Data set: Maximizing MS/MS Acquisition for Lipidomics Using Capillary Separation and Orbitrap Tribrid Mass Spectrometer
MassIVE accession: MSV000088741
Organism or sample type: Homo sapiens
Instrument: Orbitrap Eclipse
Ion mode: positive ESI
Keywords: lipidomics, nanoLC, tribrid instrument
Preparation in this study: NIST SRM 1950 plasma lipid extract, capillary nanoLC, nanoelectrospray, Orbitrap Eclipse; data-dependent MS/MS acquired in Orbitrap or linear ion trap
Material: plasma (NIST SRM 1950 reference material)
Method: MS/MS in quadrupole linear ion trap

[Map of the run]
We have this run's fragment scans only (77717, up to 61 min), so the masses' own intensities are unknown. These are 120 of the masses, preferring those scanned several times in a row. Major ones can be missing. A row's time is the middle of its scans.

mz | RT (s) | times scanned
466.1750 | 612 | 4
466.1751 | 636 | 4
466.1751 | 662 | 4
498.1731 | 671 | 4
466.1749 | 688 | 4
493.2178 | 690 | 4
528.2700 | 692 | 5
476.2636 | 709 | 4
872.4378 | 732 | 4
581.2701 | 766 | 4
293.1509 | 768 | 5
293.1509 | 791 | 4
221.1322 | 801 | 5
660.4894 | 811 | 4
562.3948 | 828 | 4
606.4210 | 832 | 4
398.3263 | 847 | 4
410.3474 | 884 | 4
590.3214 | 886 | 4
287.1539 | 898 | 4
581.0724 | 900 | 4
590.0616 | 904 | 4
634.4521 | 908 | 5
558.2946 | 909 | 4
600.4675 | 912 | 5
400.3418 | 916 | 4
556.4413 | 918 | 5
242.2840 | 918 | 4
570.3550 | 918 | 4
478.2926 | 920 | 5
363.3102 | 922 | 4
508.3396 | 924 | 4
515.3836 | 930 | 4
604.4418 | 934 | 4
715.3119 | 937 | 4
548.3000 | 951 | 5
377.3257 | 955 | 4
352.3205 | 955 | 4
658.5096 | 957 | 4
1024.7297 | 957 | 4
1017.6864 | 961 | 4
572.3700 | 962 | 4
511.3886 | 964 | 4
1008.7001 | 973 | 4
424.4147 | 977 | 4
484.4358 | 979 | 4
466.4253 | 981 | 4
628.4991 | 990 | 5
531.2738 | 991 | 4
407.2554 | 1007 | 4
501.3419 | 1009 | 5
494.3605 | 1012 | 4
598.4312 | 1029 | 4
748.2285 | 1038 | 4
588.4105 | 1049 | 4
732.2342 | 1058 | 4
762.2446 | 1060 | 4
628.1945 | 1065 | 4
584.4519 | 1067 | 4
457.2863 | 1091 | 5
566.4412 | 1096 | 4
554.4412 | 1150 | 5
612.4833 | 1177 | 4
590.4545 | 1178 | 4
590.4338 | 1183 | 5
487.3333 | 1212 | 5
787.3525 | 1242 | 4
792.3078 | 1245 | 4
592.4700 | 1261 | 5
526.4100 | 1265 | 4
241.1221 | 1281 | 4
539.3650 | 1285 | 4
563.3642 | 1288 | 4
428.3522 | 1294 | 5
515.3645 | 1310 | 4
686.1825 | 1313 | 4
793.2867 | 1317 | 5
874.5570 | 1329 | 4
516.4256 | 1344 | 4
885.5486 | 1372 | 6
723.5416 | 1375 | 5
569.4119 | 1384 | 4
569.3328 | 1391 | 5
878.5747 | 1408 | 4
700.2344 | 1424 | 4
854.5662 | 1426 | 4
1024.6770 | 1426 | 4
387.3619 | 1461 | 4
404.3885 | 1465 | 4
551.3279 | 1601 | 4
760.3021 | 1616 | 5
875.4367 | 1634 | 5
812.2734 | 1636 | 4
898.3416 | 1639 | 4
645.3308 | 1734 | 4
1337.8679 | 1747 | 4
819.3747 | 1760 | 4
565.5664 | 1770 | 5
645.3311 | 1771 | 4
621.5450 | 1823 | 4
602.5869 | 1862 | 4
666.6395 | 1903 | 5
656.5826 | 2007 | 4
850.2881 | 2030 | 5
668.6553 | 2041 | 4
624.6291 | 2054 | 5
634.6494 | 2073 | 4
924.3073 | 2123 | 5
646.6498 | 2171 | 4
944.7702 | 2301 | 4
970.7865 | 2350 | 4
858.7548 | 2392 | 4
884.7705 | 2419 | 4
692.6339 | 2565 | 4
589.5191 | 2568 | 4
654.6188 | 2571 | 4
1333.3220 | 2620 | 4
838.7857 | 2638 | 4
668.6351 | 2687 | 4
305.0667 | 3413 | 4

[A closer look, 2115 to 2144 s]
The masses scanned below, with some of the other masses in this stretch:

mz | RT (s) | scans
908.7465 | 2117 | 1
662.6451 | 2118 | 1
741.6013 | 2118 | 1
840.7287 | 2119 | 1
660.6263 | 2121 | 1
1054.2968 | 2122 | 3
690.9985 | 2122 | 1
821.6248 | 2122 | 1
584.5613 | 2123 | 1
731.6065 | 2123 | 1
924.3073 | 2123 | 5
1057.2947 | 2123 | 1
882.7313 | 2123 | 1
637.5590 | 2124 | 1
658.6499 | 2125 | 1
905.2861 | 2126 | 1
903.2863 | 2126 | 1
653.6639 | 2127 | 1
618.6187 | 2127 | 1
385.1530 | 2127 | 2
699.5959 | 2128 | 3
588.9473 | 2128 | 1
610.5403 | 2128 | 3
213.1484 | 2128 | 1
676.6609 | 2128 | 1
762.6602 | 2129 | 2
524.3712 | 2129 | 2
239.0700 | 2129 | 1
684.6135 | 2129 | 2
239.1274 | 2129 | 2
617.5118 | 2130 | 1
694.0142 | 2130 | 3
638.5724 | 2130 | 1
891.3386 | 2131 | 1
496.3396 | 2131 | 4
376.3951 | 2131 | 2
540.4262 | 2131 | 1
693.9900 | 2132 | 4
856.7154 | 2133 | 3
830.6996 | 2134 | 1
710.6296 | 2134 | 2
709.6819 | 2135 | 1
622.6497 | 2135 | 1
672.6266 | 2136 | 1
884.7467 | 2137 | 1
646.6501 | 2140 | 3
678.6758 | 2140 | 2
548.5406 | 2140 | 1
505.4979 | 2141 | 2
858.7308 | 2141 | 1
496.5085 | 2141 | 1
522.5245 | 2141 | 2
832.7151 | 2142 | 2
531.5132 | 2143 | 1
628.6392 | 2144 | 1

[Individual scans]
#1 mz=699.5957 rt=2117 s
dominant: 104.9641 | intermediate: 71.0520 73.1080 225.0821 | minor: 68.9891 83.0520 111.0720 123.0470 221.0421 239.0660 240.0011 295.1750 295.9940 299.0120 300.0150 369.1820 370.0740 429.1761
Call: Ion C42H83O5S+, likely [M+H]+ of C42H82O5S; structure open. This scan alone may not settle the call. Estimated probability 0.82.
Peak assignments: m/z 123.0470 C4H11O2S+ | m/z 104.9641 C2HO3S+

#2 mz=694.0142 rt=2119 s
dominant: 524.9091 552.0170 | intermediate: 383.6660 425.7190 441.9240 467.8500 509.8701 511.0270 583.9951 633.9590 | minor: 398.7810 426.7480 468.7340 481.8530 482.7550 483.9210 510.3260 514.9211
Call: Reads as inorganic or metal-containing ion. Estimated probability 0.65.

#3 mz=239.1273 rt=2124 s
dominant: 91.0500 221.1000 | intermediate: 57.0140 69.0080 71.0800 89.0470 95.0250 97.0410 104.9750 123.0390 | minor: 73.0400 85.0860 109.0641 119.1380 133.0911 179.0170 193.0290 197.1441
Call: No formula scored well. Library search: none.

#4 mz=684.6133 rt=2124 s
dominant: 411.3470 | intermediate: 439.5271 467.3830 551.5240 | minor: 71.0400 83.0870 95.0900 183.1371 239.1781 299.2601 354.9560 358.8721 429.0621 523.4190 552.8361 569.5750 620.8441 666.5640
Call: Ion formula C41H82NO6+; adduct and structure open. Estimated probability 0.93. Likely class: Glycerolipids.
Peak assignments: m/z 411.3470 C25H47O4+ | m/z 299.2601 C21H33N+• | m/z 239.1781 C18H23+ | m/z 183.1371 C11H19O2+

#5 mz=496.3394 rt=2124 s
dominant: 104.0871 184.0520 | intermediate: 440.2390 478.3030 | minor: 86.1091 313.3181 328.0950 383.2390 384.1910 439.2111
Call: Ion formula C24H51NO7P+; adduct and structure open. This scan alone may not settle the call. Estimated probability 0.94.

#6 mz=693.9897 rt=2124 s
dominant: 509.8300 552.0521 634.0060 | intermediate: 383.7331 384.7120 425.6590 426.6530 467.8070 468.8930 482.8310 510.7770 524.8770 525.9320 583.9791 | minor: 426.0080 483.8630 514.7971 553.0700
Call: Reads as inorganic or metal-containing ion. Estimated probability 0.65.

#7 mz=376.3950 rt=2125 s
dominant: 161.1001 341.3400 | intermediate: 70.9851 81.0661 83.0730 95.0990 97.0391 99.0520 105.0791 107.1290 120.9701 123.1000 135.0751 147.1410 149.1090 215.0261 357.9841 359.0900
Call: No formula scored well. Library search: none.

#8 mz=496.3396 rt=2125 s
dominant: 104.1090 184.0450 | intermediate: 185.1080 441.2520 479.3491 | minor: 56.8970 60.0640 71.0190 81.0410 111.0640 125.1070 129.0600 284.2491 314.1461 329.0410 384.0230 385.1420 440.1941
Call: Ion formula C24H51NO7P+; adduct and structure open.

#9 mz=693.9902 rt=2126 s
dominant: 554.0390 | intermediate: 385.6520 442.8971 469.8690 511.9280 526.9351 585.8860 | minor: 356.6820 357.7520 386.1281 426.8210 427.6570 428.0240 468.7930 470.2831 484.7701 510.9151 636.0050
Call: Reads as inorganic or metal-containing ion. Estimated probability 0.65.

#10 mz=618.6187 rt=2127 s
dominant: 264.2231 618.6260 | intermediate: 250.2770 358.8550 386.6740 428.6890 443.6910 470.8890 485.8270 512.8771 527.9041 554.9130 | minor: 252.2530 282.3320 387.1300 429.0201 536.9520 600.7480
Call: Reads as inorganic or metal-containing ion. Estimated probability 0.65.

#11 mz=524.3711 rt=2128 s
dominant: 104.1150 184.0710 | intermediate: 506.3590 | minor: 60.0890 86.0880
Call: Ion formula C26H55NO7P+; adduct and structure open. This scan alone may not settle the call.

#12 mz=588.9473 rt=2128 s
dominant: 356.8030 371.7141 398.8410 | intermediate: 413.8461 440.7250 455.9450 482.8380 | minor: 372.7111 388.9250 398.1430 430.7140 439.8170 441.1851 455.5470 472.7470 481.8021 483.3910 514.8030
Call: Reads as inorganic or metal-containing ion. Estimated probability 0.65.

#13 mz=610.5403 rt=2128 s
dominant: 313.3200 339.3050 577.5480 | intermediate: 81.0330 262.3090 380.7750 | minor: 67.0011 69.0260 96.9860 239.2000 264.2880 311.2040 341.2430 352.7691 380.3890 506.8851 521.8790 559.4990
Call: Tentative composition C37H72NO5+. This scan alone may not settle the call. Much of the strong signal is not assigned to this ion.

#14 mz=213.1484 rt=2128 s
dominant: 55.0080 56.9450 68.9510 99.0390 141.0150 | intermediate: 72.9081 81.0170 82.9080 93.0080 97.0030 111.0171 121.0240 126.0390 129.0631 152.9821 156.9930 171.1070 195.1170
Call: Tentative composition C12H21O3+. The call may need more than this one scan. Much of the strong signal is not assigned to this ion.

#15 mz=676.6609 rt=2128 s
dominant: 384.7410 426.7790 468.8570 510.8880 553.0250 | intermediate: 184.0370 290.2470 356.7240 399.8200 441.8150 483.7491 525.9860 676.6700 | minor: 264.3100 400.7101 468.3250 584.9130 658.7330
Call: Reads as inorganic or metal-containing ion. Estimated probability 0.65.

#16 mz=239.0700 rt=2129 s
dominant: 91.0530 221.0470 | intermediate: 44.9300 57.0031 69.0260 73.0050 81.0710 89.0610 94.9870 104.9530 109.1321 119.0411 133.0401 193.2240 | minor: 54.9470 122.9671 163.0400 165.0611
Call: No formula scored well. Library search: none.

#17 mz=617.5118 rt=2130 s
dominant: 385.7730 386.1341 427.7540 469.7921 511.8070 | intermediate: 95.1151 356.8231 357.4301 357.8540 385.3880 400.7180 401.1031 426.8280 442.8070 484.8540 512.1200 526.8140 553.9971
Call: Reads as inorganic or metal-containing ion. Estimated probability 0.65.

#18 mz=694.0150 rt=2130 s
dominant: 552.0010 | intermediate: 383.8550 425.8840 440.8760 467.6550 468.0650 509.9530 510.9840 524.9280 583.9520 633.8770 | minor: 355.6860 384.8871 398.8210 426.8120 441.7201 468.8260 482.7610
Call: Reads as inorganic or metal-containing ion. Estimated probability 0.65.

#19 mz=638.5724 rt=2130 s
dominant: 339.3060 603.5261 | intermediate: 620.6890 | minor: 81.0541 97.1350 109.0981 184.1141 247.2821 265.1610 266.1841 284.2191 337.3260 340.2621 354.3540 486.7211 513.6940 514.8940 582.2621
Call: Tentative composition C39H76NO5+.

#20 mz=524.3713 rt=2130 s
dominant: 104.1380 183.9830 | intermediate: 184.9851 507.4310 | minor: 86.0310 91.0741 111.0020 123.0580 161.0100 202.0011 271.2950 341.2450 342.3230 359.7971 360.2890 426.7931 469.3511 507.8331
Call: Tentative composition C26H55NO7P+. This scan alone may not settle the call. Much of the strong signal is not assigned to this ion.

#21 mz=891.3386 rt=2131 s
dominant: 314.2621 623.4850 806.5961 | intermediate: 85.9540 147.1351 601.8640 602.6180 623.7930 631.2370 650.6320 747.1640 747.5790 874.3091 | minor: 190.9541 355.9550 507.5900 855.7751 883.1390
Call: Precursor loses NH3 to 874.3091. No formula scored well. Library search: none.

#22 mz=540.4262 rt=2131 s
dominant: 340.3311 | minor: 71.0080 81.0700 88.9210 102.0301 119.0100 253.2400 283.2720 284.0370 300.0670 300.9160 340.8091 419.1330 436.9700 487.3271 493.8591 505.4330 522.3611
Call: Tentative composition C31H58NO6+.

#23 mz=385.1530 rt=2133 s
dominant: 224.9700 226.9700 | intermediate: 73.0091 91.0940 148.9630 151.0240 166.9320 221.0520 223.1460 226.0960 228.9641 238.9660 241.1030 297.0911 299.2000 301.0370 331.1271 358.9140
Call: No formula scored well. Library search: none.

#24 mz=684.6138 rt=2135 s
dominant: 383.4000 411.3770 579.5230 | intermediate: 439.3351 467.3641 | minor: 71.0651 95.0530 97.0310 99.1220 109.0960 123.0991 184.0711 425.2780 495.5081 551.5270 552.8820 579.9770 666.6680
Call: Tentative composition C41H82NO6+.

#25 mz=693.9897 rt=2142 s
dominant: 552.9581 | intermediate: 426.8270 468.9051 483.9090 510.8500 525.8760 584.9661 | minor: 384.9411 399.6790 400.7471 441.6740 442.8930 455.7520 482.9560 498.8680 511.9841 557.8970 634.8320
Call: Reads as inorganic or metal-containing ion. Estimated probability 0.65.

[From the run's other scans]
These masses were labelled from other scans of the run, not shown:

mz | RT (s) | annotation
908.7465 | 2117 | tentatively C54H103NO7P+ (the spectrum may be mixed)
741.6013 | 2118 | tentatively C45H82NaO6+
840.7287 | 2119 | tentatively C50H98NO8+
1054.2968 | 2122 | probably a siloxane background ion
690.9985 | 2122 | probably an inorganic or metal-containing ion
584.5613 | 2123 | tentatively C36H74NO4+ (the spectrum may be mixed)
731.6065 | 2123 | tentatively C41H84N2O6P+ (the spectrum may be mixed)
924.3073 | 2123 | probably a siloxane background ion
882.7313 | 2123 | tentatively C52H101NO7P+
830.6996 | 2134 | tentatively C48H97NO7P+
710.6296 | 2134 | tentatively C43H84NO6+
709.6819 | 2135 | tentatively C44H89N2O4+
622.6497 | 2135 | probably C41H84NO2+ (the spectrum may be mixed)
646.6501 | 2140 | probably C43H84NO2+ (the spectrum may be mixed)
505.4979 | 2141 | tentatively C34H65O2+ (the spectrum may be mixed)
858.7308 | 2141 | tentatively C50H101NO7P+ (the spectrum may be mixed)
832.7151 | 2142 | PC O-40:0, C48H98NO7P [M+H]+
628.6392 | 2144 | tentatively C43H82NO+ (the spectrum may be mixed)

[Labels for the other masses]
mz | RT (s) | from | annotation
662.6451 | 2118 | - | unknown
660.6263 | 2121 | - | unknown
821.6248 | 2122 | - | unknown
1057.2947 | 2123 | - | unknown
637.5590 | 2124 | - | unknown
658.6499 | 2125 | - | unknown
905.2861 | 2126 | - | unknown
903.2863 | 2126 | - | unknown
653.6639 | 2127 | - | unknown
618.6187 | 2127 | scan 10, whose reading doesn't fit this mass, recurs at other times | unknown (perhaps background, or a peak's tail)
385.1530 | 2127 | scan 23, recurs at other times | unknown (perhaps background, or a peak's tail)
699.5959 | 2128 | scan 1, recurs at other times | probably C42H82O5S [M+H]+ (perhaps background, or a peak's tail)
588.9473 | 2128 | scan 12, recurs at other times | probably an inorganic or metal-containing ion (perhaps background, or a peak's tail)
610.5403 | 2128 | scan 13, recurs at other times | tentatively C37H72NO5+ (the spectrum may be mixed) (perhaps background, or a peak's tail)
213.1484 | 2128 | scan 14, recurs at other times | tentatively C12H21O3+ (the spectrum may be mixed) (perhaps background, or a peak's tail)
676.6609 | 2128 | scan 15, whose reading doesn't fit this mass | unknown
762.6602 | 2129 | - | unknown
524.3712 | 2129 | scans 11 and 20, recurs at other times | probably C26H55NO7P+ (perhaps background, or a peak's tail)
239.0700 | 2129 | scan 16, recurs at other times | unknown (perhaps background, or a peak's tail)
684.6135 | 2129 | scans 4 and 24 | C41H82NO6+
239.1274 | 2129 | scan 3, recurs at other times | unknown (perhaps background, or a peak's tail)
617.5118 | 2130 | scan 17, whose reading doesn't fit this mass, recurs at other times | unknown (perhaps background, or a peak's tail)
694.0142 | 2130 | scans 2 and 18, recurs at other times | probably an inorganic or metal-containing ion (perhaps background, or a peak's tail)
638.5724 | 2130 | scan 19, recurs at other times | tentatively C39H76NO5+ (perhaps background, or a peak's tail)
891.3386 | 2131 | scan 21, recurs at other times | unknown (perhaps background, or a peak's tail)
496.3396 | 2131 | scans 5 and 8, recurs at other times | probably C24H51NO7P+ (perhaps background, or a peak's tail)
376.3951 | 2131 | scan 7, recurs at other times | unknown (perhaps background, or a peak's tail)
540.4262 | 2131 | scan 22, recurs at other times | tentatively C31H58NO6+ (perhaps background, or a peak's tail)
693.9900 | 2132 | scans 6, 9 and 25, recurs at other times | probably an inorganic or metal-containing ion (perhaps background, or a peak's tail)
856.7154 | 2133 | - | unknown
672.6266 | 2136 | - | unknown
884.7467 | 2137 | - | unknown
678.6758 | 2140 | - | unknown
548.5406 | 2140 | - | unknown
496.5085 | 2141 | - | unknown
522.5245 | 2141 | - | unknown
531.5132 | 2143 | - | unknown